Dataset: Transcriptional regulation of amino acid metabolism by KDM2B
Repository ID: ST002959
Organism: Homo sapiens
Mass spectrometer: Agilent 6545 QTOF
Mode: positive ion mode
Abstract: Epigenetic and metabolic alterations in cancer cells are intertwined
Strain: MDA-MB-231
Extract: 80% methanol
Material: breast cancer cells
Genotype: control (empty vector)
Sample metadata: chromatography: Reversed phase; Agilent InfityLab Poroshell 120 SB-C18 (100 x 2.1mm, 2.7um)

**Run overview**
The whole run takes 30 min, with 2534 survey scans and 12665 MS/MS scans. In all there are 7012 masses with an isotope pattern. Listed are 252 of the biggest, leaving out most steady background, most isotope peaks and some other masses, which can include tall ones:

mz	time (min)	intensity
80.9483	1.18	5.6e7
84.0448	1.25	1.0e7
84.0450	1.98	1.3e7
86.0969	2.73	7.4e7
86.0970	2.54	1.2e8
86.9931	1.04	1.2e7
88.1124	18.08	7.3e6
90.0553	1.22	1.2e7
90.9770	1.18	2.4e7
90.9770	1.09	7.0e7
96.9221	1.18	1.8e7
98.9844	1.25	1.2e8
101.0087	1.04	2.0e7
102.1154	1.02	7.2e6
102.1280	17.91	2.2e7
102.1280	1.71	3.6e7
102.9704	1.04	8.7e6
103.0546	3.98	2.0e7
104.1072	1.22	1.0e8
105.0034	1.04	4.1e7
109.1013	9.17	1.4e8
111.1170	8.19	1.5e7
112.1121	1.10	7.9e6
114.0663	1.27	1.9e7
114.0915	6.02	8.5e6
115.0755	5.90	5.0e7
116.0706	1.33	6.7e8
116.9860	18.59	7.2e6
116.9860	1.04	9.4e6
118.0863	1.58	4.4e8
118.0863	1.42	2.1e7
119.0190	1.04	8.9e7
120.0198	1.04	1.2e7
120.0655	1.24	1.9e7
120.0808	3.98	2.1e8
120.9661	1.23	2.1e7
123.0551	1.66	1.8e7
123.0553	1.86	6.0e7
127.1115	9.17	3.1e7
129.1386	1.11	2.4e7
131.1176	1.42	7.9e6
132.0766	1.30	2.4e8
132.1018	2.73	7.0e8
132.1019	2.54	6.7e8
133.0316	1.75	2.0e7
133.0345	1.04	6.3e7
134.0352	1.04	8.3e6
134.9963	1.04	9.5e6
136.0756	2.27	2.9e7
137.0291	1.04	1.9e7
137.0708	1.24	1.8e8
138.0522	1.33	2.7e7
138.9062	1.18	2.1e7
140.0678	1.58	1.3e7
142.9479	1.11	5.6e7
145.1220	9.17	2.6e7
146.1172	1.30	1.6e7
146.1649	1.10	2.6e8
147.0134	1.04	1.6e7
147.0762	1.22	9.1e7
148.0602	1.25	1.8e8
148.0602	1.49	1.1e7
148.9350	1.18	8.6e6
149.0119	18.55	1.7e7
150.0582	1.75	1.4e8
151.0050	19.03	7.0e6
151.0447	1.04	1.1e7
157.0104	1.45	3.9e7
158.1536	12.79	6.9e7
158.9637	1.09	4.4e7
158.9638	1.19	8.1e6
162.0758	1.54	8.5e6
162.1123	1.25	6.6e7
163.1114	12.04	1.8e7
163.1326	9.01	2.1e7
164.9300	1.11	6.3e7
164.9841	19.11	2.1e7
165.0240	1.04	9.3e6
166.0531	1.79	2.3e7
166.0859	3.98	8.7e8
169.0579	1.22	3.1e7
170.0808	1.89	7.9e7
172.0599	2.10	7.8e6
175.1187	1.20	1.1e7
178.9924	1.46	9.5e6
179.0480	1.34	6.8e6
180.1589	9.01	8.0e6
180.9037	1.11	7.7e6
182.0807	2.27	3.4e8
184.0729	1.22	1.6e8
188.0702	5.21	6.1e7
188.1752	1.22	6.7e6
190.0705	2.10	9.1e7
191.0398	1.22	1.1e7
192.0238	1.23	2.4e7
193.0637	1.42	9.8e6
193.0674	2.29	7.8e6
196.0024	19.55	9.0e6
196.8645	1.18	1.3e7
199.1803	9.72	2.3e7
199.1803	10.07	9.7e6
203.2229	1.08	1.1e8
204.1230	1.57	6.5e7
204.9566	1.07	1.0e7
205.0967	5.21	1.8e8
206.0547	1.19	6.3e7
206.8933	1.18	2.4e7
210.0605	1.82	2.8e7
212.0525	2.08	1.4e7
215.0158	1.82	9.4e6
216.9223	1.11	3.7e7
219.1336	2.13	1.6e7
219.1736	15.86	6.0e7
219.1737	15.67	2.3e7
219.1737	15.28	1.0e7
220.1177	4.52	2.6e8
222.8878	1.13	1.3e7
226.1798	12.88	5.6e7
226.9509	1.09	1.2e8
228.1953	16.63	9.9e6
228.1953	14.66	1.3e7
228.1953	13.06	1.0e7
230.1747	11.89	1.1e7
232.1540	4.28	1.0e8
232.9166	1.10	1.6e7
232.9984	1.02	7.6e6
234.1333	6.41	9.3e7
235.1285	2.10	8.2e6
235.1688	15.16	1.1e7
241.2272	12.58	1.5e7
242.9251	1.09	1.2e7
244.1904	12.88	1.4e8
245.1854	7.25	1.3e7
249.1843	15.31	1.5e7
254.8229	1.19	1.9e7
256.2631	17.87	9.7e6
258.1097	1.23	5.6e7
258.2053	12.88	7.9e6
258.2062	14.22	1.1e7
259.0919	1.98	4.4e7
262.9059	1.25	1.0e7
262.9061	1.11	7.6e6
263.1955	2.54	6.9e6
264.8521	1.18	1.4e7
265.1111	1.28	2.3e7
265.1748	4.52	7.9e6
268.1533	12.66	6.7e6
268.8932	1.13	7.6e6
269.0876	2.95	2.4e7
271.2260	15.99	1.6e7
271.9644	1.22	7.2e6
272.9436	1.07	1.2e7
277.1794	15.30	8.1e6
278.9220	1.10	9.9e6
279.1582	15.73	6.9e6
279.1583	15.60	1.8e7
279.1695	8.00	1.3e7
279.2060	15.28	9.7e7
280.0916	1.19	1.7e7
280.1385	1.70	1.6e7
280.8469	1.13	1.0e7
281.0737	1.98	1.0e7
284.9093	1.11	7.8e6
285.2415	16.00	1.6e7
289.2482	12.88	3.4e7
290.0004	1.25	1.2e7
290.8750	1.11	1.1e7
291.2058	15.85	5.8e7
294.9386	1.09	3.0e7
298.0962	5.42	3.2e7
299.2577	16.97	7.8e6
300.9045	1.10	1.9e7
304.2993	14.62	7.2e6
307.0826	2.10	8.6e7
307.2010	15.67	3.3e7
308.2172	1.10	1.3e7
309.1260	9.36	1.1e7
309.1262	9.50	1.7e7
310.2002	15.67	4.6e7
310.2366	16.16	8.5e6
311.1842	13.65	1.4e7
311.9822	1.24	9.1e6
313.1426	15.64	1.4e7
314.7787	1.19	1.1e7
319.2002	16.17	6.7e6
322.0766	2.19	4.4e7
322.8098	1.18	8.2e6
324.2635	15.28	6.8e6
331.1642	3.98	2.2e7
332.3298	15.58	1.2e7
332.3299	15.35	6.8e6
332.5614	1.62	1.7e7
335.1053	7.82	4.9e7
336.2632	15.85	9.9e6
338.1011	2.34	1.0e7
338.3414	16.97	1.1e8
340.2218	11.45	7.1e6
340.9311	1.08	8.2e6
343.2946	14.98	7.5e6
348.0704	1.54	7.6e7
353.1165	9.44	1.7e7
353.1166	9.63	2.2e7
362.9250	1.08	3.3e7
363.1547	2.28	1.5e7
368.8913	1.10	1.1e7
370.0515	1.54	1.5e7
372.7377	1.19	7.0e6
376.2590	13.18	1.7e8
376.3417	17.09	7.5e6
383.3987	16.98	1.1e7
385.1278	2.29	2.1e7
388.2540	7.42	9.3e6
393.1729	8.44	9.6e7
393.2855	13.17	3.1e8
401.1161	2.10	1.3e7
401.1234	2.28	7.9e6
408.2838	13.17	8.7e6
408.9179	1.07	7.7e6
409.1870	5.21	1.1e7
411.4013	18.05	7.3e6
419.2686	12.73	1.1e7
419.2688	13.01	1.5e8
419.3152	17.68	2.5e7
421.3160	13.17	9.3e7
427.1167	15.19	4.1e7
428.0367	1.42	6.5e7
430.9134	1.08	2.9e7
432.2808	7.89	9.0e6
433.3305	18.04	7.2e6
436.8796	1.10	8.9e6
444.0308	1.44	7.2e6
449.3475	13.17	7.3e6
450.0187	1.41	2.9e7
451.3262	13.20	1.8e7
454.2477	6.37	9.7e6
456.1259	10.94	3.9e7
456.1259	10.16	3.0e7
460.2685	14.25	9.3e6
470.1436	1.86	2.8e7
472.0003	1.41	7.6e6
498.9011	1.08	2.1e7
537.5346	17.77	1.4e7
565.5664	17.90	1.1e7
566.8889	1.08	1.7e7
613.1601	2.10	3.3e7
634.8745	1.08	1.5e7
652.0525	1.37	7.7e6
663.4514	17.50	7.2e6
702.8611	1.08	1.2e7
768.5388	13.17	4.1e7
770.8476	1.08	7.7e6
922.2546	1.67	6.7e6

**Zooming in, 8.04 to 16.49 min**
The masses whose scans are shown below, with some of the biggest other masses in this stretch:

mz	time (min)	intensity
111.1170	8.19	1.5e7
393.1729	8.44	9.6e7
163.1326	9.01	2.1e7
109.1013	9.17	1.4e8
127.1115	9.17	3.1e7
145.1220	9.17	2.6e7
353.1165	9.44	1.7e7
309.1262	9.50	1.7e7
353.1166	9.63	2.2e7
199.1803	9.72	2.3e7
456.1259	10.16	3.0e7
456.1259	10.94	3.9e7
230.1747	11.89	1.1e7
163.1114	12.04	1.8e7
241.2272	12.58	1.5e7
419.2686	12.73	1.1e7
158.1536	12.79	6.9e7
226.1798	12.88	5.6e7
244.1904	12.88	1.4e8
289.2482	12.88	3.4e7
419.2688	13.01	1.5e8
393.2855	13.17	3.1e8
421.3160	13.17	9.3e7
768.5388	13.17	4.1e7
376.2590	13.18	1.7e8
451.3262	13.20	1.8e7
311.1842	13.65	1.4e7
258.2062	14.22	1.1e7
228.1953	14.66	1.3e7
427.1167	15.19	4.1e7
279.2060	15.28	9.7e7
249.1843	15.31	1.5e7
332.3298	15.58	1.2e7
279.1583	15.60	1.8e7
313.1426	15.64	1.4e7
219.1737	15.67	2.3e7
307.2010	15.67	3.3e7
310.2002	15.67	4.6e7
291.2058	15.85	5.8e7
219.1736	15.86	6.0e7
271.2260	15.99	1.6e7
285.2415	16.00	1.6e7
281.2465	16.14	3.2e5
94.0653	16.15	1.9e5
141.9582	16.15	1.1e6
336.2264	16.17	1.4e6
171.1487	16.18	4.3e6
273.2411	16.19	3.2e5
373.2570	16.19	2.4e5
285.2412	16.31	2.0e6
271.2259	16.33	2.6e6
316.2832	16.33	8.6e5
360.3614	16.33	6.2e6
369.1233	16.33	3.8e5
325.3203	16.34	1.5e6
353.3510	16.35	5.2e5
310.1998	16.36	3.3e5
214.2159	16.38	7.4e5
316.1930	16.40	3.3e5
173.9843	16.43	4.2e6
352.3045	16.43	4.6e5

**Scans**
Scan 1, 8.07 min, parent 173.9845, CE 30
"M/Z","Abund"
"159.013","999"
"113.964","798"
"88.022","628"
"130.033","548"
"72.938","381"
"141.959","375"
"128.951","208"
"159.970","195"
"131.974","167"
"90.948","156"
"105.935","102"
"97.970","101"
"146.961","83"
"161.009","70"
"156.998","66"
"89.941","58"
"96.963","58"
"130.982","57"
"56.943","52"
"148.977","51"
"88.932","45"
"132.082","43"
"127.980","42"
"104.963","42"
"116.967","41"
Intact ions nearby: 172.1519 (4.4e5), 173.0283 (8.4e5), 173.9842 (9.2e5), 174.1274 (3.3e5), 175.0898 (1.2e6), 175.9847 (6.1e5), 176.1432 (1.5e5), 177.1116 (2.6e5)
Likely inorganic or metal-containing ion. (p = 0.80)

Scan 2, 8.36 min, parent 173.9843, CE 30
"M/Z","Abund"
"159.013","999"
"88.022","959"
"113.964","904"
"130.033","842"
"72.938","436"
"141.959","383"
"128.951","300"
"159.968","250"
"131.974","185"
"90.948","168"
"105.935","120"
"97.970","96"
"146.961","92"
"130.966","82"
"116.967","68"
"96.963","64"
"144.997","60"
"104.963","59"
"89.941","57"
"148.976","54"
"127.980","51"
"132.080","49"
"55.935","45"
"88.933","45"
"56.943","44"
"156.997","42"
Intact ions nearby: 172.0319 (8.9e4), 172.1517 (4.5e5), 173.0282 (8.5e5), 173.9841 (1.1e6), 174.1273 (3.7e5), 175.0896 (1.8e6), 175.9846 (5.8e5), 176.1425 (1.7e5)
Likely inorganic or metal-containing ion. (p = 0.80)

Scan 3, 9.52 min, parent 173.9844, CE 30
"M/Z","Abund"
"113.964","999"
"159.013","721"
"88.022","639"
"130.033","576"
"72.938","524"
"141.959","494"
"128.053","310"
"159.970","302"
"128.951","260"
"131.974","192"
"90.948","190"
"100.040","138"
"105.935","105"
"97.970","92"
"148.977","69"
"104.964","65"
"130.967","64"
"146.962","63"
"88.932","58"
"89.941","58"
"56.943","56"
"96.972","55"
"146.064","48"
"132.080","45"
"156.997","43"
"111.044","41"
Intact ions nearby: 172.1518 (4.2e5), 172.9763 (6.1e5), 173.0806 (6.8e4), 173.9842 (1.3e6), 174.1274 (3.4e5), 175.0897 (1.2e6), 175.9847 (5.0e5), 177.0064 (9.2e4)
Likely inorganic or metal-containing ion. (p = 0.80)

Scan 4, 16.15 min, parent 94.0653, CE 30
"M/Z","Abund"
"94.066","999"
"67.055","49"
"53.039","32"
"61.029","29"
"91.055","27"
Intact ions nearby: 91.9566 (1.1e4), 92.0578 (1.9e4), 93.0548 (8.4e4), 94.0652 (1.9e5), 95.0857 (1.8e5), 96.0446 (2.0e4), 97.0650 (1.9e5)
Tentative composition C6H8N+. (p = 0.89).
Peaks: 53.039 C4H5+ loss of C2H3N | 67.055 C5H7+ loss of HCN | 94.066 precursor

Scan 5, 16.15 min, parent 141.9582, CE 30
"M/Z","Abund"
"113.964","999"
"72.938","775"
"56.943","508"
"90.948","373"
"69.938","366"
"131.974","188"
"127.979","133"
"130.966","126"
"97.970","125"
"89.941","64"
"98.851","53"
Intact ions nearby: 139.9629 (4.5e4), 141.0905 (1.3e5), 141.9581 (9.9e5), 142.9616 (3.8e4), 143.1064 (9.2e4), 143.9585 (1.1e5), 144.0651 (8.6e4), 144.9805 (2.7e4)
Likely inorganic or metal-containing ion. (p = 0.80)

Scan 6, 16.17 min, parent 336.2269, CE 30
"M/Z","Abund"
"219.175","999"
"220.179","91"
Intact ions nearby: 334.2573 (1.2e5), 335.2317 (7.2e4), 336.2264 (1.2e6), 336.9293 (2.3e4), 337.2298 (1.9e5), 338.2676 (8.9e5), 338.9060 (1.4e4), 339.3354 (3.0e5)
Ranked ion formulas (unconfirmed): C18H30N3O3+, score 0.80. Top candidate: [M+H]+ of C18H29N3O3.

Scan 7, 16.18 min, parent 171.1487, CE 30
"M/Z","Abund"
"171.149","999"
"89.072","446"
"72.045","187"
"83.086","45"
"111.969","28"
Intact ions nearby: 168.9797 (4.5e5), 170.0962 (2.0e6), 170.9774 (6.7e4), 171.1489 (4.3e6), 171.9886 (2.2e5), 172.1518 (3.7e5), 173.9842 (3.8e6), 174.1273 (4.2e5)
Tentatively 3-Cyclohexyl-1,1-dimethylurea, CN(C)C(=O)NC1CCCCC1 (C9H18N2O, [M+H]+). (p = 0.65).
Possible structures for C9H18N2O [M+H]+ (probability): 3-Cyclohexyl-1,1-dimethylurea, CN(C)C(=O)NC1CCCCC1, p=65% | none of these, p=35%
Peaks: 72.045 C3H6NO+ loss of C6H13N | 83.086 C6H11+ loss of C3H8N2O | 89.072 C3H9N2O+ loss of C6H10 | 171.149 precursor

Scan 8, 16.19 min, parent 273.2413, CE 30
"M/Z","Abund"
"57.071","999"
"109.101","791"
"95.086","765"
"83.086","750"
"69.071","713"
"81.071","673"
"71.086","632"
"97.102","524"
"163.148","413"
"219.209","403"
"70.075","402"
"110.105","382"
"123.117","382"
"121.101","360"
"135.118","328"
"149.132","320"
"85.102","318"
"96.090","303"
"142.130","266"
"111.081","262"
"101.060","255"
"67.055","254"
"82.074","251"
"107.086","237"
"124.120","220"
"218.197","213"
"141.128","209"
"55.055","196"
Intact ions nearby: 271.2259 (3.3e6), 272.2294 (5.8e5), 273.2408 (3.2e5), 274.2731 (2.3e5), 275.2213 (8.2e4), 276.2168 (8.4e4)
Likely formula C16H32O3 ([M+H]+, ion C16H33O3+). (p = 0.97). Class: Fatty Acyls.
Peaks: 55.055 C4H7+ | 57.071 C4H9+ | 67.055 C5H7+ | 69.071 C5H9+ | 71.086 C5H11+ | 81.071 C6H9+ | 83.086 C6H11+ | 85.102 C6H13+ | 95.086 C7H11+ | 97.102 C7H13+ | 101.060 C5H9O2+ | 107.086 C8H11+ | 109.101 C8H13+ | 111.081 C7H11O+ | 121.101 C9H13+ | 123.117 C9H15+ | 135.118 C10H15+ | 141.128 C9H17O+

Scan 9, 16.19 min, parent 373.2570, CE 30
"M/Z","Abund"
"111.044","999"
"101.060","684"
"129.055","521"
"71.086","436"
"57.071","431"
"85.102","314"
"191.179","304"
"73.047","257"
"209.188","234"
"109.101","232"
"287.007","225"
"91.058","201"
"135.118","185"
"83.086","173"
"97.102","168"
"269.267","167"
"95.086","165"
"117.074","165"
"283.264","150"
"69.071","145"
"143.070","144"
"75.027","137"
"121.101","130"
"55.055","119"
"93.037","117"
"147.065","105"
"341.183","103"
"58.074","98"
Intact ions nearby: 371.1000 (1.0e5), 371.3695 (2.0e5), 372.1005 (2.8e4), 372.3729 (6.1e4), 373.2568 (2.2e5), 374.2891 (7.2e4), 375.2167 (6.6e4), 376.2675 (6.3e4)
Likely formula C20H36O6 ([M+H]+, ion C20H37O6+). (p = 0.95).
Peaks: 55.055 C4H7+ | 57.071 C4H9+ | 69.071 C5H9+ | 71.086 C5H11+ | 83.086 C6H11+ | 85.102 C6H13+ | 95.086 C7H11+ | 97.102 C7H13+ | 101.060 C5H9O2+ | 109.101 C8H13+ | 111.044 C6H7O2+ | 121.101 C9H13+ | 129.055 C6H9O3+ | 135.118 C10H15+ | 143.070 C7H11O3+ | 147.065 C6H11O4+ | 283.264 C18H35O2+ loss of C2H2O4

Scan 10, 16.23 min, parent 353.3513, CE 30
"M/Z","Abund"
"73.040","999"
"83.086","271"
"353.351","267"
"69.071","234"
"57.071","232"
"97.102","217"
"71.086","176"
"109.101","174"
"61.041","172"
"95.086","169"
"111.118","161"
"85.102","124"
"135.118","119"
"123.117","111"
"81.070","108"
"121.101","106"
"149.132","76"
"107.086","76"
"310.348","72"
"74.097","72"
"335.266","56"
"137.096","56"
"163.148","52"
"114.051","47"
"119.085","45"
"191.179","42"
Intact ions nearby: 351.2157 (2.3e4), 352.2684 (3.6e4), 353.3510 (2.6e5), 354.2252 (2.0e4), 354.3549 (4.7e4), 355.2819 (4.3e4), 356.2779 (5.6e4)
Small ions: 137.096 C9H13O+, 135.118 C10H15+, 111.118 C8H15+, 109.101 C8H13+, 107.086 C8H11+, 97.102 C7H13+, 95.086 C7H11+, 85.102 C6H13+, 81.070 C6H9+, 74.097 C4H12N+, 73.040 C2H5N2O+. Ranked ion formulas (unconfirmed): C22H45N2O+, score 0.38.

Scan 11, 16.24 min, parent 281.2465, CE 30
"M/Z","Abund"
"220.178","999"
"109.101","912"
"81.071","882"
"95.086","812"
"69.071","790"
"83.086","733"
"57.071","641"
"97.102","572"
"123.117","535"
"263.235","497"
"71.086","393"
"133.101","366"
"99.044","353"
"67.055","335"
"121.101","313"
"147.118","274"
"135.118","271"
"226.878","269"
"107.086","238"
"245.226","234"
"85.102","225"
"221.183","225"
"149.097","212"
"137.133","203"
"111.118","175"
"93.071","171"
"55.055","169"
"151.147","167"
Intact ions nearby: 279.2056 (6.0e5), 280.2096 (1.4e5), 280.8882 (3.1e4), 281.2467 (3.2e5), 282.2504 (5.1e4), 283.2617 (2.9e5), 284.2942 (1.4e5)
The ion is C18H33O2+. (p = 1.00).
Peaks: 55.055 C4H7+ | 57.071 C4H9+ | 67.055 C5H7+ | 69.071 C5H9+ | 71.086 C5H11+ | 81.071 C6H9+ | 83.086 C6H11+ | 85.102 C6H13+ | 93.071 C7H9+ | 95.086 C7H11+ | 97.102 C7H13+ | 99.044 C5H7O2+ | 107.086 C8H11+ | 109.101 C8H13+ | 111.118 C8H15+ | 121.101 C9H13+ | 123.117 C9H15+ | 133.101 C10H13+ | 135.118 C10H15+ | 137.133 C10H17+ | 147.118 C11H15+ | 149.097 C10H13O+

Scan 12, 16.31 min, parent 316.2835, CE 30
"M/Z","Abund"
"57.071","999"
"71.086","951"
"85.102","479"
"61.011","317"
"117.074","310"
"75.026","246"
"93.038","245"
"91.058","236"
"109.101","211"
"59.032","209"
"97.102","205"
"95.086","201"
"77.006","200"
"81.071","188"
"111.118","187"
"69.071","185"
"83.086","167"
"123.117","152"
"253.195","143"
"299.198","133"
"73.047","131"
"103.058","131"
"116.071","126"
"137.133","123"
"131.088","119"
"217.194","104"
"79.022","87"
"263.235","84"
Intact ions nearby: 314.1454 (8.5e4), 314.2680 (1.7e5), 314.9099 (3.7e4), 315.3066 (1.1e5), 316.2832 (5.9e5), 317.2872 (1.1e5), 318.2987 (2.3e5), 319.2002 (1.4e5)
The ion is C18H38NO3+. (p = 1.00).
Peaks: 57.071 C4H9+ | 69.071 C5H9+ | 71.086 C5H11+ | 81.071 C6H9+ | 83.086 C6H11+ | 85.102 C6H13+ | 95.086 C7H11+ | 97.102 C7H13+ | 109.101 C8H13+ | 111.118 C8H15+ | 123.117 C9H15+ | 137.133 C10H17+

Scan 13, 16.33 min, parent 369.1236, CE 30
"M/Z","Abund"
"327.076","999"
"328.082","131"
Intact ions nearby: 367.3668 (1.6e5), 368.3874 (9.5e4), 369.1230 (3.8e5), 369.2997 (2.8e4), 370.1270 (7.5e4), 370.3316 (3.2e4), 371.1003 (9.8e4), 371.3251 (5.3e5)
The ion is C21H22O4P+. A better scan would help confirm this.

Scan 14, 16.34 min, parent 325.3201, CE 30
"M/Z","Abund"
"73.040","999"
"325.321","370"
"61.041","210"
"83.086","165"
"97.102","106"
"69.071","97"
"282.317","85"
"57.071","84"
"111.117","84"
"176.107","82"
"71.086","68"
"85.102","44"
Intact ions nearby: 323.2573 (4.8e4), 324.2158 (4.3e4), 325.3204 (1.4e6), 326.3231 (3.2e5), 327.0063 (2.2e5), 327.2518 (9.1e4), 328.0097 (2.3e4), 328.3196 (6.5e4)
Small ions: 97.102 C7H13+, 73.040 C2H5N2O+. Ranked ion formulas (unconfirmed): C20H41N2O+, score 0.47.

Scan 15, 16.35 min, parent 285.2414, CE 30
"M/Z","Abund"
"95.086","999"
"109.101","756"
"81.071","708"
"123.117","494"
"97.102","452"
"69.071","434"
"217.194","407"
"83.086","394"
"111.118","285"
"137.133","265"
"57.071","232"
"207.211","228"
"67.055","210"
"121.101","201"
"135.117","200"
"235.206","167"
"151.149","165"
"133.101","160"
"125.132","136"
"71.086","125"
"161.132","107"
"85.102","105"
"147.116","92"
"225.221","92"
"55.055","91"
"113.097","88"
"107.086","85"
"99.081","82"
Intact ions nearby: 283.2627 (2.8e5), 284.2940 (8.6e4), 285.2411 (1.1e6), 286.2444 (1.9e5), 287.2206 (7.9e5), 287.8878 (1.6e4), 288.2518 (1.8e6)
The ion is C17H33O3+. (p = 1.00).
Peaks: 55.055 C4H7+ | 57.071 C4H9+ | 67.055 C5H7+ | 69.071 C5H9+ | 71.086 C5H11+ | 81.071 C6H9+ | 83.086 C6H11+ | 85.102 C6H13+ | 95.086 C7H11+ | 97.102 C7H13+ | 99.081 C6H11O+ | 107.086 C8H11+ | 109.101 C8H13+ | 111.118 C8H15+ | 113.097 C7H13O+ | 121.101 C9H13+ | 123.117 C9H15+ | 125.132 C9H17+ | 133.101 C10H13+ | 135.117 C10H15+ | 137.133 C10H17+ | 151.149 C11H19+ | 207.211 C15H27+ loss of C2H6O3 | 225.221 C15H29O+ loss of C2H4O2 | 235.206 C16H27O+

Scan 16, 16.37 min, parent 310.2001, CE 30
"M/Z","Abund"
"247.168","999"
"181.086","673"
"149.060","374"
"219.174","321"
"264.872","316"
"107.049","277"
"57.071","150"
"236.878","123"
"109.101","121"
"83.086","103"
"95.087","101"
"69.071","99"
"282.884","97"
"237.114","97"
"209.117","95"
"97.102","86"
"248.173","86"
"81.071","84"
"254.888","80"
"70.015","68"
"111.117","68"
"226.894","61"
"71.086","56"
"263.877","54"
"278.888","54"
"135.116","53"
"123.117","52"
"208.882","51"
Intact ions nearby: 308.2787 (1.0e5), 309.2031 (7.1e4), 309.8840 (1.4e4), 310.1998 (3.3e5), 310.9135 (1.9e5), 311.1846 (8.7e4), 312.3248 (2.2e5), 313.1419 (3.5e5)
Likely formula C17H24O4 ([M+NH4]+, ion C17H28NO4+). (p = 0.92).
Peaks: 57.071 C4H9+ | 69.071 C5H9+ | 71.086 C5H11+ | 81.071 C6H9+ | 83.086 C6H11+ | 95.087 C7H11+ | 97.102 C7H13+ | 107.049 C7H7O+ | 109.101 C8H13+ | 111.117 C8H15+ | 123.117 C9H15+ | 149.060 C9H9O2+ | 181.086 C10H13O3+ | 209.117 C12H17O3+ | 219.174 C15H23O+ loss of C2H5NO3 | 237.114 C13H17O4+ loss of C4H11N

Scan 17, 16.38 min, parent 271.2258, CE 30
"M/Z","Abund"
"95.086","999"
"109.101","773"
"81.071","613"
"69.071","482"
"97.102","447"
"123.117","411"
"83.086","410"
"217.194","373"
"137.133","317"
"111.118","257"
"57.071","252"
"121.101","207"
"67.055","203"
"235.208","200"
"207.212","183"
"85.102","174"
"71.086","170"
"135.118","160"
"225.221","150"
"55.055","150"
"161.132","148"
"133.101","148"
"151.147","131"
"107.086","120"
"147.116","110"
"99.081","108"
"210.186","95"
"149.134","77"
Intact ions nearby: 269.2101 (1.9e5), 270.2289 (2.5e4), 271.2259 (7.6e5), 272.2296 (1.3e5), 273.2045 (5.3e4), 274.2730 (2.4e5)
Likely formula C16H30O3 ([M+H]+, ion C16H31O3+). (p = 0.91).
Peaks: 55.055 C4H7+ | 57.071 C4H9+ | 67.055 C5H7+ | 69.071 C5H9+ | 71.086 C5H11+ | 81.071 C6H9+ | 83.086 C6H11+ | 85.102 C6H13+ | 95.086 C7H11+ | 97.102 C7H13+ | 99.081 C6H11O+ | 107.086 C8H11+ | 109.101 C8H13+ | 111.118 C8H15+ | 121.101 C9H13+ | 123.117 C9H15+ | 133.101 C10H13+ | 135.118 C10H15+ | 137.133 C10H17+ | 149.134 C11H17+ | 207.212 C15H27+ loss of CH2O2 + H2O | 225.221 C15H29O+ loss of CH2O2

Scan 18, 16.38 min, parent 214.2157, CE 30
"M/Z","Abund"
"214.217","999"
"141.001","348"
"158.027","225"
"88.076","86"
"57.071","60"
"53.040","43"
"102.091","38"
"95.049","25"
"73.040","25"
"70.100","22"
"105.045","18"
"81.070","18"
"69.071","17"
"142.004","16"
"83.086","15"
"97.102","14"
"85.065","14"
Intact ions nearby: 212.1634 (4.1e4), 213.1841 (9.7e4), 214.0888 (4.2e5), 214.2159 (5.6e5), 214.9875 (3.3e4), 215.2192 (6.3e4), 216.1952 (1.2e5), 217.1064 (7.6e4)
Tentative composition C13H28NO+. This spectrum alone may not be enough to confirm it.

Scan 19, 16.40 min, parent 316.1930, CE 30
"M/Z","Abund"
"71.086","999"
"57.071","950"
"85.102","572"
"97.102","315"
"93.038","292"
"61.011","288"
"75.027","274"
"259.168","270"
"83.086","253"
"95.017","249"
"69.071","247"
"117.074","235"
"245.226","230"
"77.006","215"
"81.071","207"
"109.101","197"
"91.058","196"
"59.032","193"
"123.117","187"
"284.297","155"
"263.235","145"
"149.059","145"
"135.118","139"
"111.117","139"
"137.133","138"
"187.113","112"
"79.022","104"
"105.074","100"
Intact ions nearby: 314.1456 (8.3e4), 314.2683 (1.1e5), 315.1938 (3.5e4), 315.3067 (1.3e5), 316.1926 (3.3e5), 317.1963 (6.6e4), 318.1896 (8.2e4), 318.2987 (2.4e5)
Tentative composition C16H30NO3S+. (p = 0.81).
Peaks: 57.071 C4H9+ | 61.011 C2H5S+ | 69.071 C5H9+ | 71.086 C5H11+ | 75.027 C3H7S+ | 77.006 C2H5OS+ | 79.022 C2H7OS+ | 81.071 C6H9+ | 83.086 C6H11+ | 85.102 C6H13+ | 91.058 C4H11S+ | 93.038 C3H9OS+ | 95.017 C2H7O2S+ | 97.102 C7H13+ | 105.074 C5H13S+ | 109.101 C8H13+ | 111.117 C8H15+ | 117.074 C6H13S+ | 123.117 C9H15+ | 135.118 C10H15+ | 137.133 C10H17+ | 149.059 C9H9O2+ | 187.113 C13H15O+

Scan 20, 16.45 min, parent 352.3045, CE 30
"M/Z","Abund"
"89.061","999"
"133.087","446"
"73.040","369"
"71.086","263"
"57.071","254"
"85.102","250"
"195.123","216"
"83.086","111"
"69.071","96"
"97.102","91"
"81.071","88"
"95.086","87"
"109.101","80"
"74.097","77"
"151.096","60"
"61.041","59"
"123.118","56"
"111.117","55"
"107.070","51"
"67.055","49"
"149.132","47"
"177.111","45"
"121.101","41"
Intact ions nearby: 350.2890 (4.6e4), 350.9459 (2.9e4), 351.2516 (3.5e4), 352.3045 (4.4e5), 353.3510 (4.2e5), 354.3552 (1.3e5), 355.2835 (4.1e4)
Likely formula C18H38O5 ([M+NH4]+, ion C18H42NO5+). (p = 0.95).
Possible structures for C18H38O5 [M+NH4]+ (probability): 2-[2-[2-(2-decoxyethoxy)ethoxy]ethoxy]ethanol, CCCCCCCCCCOCCOCCOCCOCCO, p=15% | none of these, p=85%
Peaks: 57.071 C4H9+ | 67.055 C5H7+ | 69.071 C5H9+ | 71.086 C5H11+ | 81.071 C6H9+ | 83.086 C6H11+ | 85.102 C6H13+ | 95.086 C7H11+ | 97.102 C7H13+ | 107.070 C4H11O3+ | 109.101 C8H13+ | 111.117 C8H15+ | 121.101 C9H13+ | 123.118 C9H15+ | 151.096 C6H15O4+ | 195.123 C8H19O5+

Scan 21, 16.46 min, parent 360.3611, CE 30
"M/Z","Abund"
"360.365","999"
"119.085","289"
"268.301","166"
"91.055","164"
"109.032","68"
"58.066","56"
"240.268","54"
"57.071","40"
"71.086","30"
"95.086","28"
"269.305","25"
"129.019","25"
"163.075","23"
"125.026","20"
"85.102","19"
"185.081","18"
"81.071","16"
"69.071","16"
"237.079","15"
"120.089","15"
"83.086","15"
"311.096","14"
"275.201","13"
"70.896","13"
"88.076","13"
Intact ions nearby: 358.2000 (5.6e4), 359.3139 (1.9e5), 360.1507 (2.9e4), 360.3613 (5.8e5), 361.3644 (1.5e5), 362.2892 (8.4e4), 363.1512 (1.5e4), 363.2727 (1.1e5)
The ion is C25H46N+. (p = 0.99).
Peaks: 57.071 C4H9+ | 58.066 C3H8N+ | 69.071 C5H9+ | 71.086 C5H11+ | 81.071 C6H9+ | 83.086 C6H11+ | 85.102 C6H13+ | 91.055 C7H7+ | 95.086 C7H11+ | 119.085 C9H11+ | 268.301 C18H38N+ loss of C7H8 | 360.365 precursor

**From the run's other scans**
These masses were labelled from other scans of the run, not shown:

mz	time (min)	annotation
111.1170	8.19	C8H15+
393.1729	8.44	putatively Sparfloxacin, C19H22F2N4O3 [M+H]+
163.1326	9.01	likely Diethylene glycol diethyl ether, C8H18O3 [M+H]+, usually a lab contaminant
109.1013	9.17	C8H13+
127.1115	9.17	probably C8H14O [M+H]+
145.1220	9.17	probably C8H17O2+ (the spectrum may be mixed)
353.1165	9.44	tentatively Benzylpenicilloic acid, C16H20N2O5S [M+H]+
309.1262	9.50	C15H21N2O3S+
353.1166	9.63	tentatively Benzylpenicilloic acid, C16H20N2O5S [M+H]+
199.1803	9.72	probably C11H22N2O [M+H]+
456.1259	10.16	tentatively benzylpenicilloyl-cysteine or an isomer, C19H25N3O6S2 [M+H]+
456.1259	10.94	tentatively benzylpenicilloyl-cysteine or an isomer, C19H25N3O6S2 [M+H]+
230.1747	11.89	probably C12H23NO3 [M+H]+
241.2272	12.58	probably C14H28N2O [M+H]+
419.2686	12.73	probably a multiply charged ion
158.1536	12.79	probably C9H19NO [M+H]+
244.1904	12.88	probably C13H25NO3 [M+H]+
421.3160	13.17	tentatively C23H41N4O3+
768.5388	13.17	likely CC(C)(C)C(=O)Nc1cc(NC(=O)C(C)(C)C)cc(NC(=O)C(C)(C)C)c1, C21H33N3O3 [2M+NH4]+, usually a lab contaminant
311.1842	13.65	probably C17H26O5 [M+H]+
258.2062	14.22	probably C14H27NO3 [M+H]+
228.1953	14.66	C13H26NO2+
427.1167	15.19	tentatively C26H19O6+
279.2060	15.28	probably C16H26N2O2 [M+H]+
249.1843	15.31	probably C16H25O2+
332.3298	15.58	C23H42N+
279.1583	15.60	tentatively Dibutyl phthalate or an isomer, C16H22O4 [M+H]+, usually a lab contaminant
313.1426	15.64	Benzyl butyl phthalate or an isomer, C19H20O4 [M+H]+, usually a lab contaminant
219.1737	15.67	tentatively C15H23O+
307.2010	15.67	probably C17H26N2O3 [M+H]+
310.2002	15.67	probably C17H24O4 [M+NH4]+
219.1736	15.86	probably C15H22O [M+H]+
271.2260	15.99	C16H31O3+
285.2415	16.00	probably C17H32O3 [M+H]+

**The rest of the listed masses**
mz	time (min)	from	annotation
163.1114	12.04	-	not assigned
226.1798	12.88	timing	probably [M+H-H2O]+ of the molecule that gives 244.1904 (C13H25NO3)
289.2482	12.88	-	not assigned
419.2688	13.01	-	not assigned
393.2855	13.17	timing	probably [M+NH4]+ of the molecule that gives 768.5388 (C21H33N3O3), usually a lab contaminant
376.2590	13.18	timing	probably [M+H]+ of the molecule that gives 768.5388 (C21H33N3O3), usually a lab contaminant
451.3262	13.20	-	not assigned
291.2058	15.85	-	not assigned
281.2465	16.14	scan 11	C18H33O2+
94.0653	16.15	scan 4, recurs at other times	tentatively C6H8N+ (perhaps background, or a peak's tail)
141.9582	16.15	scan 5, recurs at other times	probably an inorganic or metal-containing ion (perhaps background, or a peak's tail)
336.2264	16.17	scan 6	not assigned
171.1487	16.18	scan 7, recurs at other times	tentatively 3-Cyclohexyl-1,1-dimethylurea, C9H18N2O [M+H]+ (perhaps background, or a peak's tail)
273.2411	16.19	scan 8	probably C16H32O3 [M+H]+
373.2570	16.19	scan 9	probably C20H36O6 [M+H]+
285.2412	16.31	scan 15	C17H33O3+
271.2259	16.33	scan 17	probably C16H30O3 [M+H]+
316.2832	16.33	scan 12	C18H38NO3+
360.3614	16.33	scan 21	C25H46N+
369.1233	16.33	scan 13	probably C21H22O4P+
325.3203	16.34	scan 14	not assigned
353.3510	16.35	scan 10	not assigned
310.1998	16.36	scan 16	probably C17H24O4 [M+NH4]+
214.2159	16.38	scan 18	tentatively C13H28NO+
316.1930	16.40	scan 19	tentatively C16H30NO3S+
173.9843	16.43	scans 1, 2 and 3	probably an inorganic or metal-containing ion
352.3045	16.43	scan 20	probably C18H38O5 [M+NH4]+

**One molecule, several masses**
- At 12.88 min, 2 masses probably come from one molecule, C13H25NO3: 244.1904 [M+H]+ and 226.1798 [M+H-H2O]+.
- At 13.17 min, 3 masses probably come from one molecule, likely CC(C)(C)C(=O)Nc1cc(NC(=O)C(C)(C)C)cc(NC(=O)C(C)(C)C)c1 (C21H33N3O3), usually a lab contaminant: 768.5388 [2M+NH4]+, 376.2590 [M+H]+ and 393.2855 [M+NH4]+.